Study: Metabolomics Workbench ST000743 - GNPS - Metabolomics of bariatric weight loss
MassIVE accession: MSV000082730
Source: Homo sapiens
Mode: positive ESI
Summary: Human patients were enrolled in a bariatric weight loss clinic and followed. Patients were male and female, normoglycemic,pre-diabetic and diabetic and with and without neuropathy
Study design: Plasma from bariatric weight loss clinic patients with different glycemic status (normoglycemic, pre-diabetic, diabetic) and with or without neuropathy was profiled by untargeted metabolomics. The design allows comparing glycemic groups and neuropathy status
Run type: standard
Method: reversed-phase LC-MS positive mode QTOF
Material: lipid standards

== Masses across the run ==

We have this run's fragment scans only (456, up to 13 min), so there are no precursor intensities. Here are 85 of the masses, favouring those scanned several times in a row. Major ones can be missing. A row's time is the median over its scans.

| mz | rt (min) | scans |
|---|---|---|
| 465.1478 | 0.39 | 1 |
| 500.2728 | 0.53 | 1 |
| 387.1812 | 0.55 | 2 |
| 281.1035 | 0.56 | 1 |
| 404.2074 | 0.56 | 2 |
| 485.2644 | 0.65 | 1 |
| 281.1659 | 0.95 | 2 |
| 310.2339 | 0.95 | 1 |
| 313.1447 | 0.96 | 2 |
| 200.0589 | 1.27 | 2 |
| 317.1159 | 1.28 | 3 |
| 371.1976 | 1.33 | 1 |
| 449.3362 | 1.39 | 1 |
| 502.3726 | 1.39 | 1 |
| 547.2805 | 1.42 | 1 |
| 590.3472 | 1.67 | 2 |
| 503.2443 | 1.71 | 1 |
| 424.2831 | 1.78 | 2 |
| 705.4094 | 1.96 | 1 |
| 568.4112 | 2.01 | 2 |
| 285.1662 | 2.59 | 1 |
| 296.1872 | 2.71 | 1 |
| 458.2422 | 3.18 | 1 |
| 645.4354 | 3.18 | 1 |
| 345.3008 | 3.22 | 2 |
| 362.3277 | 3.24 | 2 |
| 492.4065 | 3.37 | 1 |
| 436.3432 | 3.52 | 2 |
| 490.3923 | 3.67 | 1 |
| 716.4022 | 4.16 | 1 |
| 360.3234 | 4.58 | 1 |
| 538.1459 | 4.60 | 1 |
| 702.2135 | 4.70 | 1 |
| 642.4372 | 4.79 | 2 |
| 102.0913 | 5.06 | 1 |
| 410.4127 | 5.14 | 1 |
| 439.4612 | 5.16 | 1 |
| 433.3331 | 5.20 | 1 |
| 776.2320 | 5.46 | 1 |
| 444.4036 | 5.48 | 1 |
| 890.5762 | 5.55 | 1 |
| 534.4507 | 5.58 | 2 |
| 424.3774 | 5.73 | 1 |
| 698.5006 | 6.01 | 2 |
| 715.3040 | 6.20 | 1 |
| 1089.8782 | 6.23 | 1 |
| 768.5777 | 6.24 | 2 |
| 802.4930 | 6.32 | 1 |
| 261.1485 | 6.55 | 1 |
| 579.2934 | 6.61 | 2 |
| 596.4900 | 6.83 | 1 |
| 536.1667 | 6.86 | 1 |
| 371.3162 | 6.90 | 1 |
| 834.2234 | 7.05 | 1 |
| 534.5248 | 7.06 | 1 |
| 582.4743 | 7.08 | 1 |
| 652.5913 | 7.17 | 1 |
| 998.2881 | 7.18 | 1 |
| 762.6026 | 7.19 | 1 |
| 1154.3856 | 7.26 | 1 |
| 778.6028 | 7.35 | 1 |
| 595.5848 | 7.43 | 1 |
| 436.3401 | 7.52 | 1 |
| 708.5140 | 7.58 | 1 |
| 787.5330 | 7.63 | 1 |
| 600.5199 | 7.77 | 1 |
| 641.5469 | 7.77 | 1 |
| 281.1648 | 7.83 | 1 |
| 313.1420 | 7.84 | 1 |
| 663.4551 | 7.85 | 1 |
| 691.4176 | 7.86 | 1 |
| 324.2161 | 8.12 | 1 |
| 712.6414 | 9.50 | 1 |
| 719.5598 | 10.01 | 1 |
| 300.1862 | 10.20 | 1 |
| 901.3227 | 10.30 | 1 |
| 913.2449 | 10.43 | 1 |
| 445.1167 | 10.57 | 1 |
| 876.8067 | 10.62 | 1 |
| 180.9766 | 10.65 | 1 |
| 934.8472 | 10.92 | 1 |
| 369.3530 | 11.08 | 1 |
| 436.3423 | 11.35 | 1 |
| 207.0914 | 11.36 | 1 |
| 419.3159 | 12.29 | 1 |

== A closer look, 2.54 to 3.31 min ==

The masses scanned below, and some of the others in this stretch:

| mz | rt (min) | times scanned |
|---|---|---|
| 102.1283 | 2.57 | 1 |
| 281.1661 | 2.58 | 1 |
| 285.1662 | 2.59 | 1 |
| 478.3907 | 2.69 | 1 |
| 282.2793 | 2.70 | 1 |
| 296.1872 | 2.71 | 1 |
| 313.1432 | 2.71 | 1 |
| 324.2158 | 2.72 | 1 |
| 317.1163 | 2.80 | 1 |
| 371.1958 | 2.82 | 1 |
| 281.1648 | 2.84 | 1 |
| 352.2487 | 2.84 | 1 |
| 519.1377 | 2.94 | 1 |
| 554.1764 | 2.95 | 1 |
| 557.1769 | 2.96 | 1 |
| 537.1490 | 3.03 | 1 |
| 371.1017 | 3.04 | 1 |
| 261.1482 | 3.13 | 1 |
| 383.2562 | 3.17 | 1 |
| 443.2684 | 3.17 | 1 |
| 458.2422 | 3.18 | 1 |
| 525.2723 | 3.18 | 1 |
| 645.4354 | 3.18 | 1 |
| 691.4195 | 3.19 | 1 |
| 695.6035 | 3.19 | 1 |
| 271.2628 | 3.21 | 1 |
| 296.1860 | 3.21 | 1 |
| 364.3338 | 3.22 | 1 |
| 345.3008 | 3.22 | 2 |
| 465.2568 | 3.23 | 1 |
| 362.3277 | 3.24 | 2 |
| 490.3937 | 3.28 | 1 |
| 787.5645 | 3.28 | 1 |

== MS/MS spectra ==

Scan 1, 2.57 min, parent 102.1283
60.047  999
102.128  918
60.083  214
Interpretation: Ion formula probably C6H16N+.

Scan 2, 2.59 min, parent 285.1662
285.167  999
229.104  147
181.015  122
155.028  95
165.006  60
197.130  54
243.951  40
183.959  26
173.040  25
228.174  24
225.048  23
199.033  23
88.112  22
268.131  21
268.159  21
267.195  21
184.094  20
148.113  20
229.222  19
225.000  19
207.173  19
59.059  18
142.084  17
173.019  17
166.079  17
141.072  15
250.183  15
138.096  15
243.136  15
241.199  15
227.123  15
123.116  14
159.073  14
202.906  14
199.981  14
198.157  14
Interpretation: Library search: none. No confident formula. Precursor loses C4H8 to 229.104. Small ions: 88.112 C5H14N+.

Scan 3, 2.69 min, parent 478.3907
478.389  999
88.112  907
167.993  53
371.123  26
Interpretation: The ion is C29H52NO4+. A better scan would help confirm this. Estimated probability 0.95.
Fragment ions:
  m/z 478.389 C29H52NO4+ precursor
  m/z 88.112 C5H14N+

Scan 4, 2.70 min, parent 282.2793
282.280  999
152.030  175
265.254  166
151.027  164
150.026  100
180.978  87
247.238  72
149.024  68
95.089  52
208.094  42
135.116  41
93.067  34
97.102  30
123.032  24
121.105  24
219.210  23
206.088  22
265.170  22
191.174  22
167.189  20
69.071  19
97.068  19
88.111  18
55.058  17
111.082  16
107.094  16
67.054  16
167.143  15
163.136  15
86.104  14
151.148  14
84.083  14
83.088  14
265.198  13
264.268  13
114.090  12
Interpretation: Ion formula probably C18H36NO+. This spectrum alone may not be enough to confirm it.

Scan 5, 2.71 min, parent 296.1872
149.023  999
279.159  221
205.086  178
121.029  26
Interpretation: [M+NH4]+ of C16H22O4; probably Dibutyl phthalate, CCCCOC(=O)c1ccccc1C(=O)OCCCC or a near isomer. Estimated probability 0.90. Class: Benzene and substituted derivatives.
Chance of each structure for C16H22O4 [M+NH4]+:
  Dibutyl phthalate, CCCCOC(=O)c1ccccc1C(=O)OCCCC (0.45)
  Diisobutyl phthalate, CC(C)COC(=O)c1ccccc1C(=O)OCC(C)C (0.03)
  other (0.52)
Fragment ions:
  m/z 279.159 C16H23O4+ (NH3 lost)
  m/z 149.023 C8H5O3+

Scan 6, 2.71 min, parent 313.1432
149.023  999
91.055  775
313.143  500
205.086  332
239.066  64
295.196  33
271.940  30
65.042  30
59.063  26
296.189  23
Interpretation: [M+H]+ of C19H20O4; probably Benzyl butyl phthalate, CCCCOC(=O)c1ccccc1C(=O)OCc1ccccc1 or a near isomer. Estimated probability 0.81. Class: Benzene and substituted derivatives.
Chance of each structure for C19H20O4 [M+H]+:
  Benzyl butyl phthalate, CCCCOC(=O)c1ccccc1C(=O)OCc1ccccc1 (0.45)
  other (0.55)
Fragment ions:
  m/z 313.143 C19H21O4+ precursor
  m/z 205.086 C12H13O3+
  m/z 149.023 C8H5O3+
  m/z 91.055 C7H7+

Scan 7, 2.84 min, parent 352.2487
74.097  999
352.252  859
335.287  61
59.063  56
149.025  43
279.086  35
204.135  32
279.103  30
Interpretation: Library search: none. Tentative formulas, best first: C20H34NO4+, score 0.52. Small ions: 74.097 C4H12N+.

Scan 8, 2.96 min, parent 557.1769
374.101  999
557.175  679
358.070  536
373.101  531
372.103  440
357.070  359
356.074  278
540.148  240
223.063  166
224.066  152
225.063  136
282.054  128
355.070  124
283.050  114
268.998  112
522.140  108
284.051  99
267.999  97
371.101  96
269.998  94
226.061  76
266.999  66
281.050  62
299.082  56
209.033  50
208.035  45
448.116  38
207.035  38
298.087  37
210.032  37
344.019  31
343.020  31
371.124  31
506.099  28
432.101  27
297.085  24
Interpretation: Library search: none. Tentative formulas, best first: C19H33N4O13S+, score 0.18. Precursor loses NH3 to 540.148, H2O + NH3 to 522.140.

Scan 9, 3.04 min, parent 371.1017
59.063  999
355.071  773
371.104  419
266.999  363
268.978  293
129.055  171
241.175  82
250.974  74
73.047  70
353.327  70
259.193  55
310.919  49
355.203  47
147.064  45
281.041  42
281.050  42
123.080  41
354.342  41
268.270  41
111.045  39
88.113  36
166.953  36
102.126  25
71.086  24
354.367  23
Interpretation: Reads as siloxane background ion. Estimated probability 0.95.

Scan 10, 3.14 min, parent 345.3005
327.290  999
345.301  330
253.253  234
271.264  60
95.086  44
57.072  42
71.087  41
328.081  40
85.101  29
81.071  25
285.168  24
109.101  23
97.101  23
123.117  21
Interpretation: The ion is C20H41O4+. Estimated probability 1.00. Class: Glycerolipids.
Fragment ions:
  m/z 345.301 C20H41O4+ precursor
  m/z 327.290 C20H39O3+ (H2O lost)
  m/z 271.264 C17H35O2+ (C3H6O2 lost)
  m/z 253.253 C17H33O+ (C3H8O3 lost)
  m/z 95.086 C7H11+
  m/z 71.087 C5H11+

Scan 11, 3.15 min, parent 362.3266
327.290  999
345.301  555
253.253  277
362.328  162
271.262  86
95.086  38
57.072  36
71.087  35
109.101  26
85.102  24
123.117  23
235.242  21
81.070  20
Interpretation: Probably MG 17:0, C20H40O4, as [M+NH4]+. Estimated probability 0.83.
Fragment ions:
  m/z 362.328 C20H44NO4+ precursor
  m/z 345.301 C20H41O4+ (NH3 lost)
  m/z 327.290 C20H39O3+ (H2O + NH3 lost)
  m/z 271.262 C17H35O2+ (C3H9NO2 lost)
  m/z 253.253 C17H33O+

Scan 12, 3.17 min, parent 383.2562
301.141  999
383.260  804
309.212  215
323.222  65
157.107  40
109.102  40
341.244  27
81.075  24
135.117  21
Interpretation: Comes out with scan 11, and together they fit one molecule, C20H40O4, as [M+NH4]+ there and [M+K]+ here. The ion is then C20H40KO4+.

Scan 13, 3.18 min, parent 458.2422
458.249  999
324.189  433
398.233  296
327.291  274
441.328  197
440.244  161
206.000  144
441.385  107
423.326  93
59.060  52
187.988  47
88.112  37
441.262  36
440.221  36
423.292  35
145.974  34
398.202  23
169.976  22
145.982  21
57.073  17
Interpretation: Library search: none. No confident formula. Small ions: 88.112 C5H14N+, 59.060 C2H7N2+.

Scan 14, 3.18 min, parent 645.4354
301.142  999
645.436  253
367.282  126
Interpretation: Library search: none. Tentative formulas, best first: C38H61O8+, score 0.24.

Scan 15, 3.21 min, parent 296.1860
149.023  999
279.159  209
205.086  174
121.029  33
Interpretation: [M+NH4]+ of C16H22O4; probably Dibutyl phthalate, CCCCOC(=O)c1ccccc1C(=O)OCCCC or a near isomer. Estimated probability 0.90. Class: Benzene and substituted derivatives.
Chance of each structure for C16H22O4 [M+NH4]+:
  Dibutyl phthalate, CCCCOC(=O)c1ccccc1C(=O)OCCCC (0.45)
  Diisobutyl phthalate, CC(C)COC(=O)c1ccccc1C(=O)OCC(C)C (0.03)
  other (0.52)
Fragment ions:
  m/z 279.159 C16H23O4+ (NH3 lost)
  m/z 149.023 C8H5O3+

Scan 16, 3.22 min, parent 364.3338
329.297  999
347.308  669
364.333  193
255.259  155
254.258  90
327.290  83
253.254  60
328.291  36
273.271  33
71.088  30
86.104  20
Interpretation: Ion formula probably C20H44NO4+. What was isolated is the M+2 isotope of that ion.

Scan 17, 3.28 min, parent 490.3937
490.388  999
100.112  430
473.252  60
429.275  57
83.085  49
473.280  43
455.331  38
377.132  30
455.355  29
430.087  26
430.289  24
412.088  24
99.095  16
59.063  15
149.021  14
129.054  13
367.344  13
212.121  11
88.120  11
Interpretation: Ion formula probably C30H52NO4+. A better scan would help confirm this. Estimated probability 0.57.
Fragment ions:
  m/z 490.388 C30H52NO4+ precursor
  m/z 100.112 C6H14N+
  m/z 83.085 C6H11+

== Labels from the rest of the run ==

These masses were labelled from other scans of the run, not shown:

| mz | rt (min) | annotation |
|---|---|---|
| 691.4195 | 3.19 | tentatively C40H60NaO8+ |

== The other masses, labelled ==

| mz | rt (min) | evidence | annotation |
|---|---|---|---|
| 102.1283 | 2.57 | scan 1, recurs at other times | tentatively C6H16N+ (perhaps background, or a peak's tail) |
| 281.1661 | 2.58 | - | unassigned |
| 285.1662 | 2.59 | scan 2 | unassigned |
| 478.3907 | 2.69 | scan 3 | probably C29H52NO4+ |
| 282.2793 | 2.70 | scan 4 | tentatively C18H36NO+ |
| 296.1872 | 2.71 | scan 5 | likely Dibutyl phthalate or an isomer, C16H22O4 [M+NH4]+, usually a lab contaminant |
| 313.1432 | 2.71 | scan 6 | likely Benzyl butyl phthalate or an isomer, C19H20O4 [M+H]+, usually a lab contaminant |
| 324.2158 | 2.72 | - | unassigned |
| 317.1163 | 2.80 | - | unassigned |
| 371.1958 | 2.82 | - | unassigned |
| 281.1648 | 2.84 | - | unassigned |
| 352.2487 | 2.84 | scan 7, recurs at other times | unassigned (perhaps background, or a peak's tail) |
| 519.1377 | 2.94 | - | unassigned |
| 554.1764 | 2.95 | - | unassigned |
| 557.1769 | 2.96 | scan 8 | unassigned |
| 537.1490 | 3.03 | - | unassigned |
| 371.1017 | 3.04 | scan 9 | probably a siloxane background ion |
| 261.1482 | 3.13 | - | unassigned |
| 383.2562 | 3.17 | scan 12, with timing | probably [M+K]+ of the molecule that gives 362.3277 (likely MG 17:0) |
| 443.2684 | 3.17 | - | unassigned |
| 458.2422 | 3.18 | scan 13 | unassigned |
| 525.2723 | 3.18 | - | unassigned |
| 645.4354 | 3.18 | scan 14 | unassigned |
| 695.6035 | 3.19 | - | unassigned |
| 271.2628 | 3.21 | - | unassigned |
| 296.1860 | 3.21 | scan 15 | likely Dibutyl phthalate or an isomer, C16H22O4 [M+NH4]+, usually a lab contaminant |
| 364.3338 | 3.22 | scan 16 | perhaps an isotope peak of C20H44NO4+ |
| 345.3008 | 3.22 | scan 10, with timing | probably [M+H]+ of the molecule that gives 362.3277 (likely MG 17:0) |
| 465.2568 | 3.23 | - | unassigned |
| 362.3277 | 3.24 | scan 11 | likely MG 17:0, C20H40O4 [M+NH4]+ |
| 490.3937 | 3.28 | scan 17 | tentatively C30H52NO4+ |
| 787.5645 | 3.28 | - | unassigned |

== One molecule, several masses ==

- At 3.24 min, 3 masses probably come from one molecule, likely MG 17:0 (C20H40O4): 362.3277 [M+NH4]+, 345.3008 [M+H]+ and 383.2562 [M+K]+.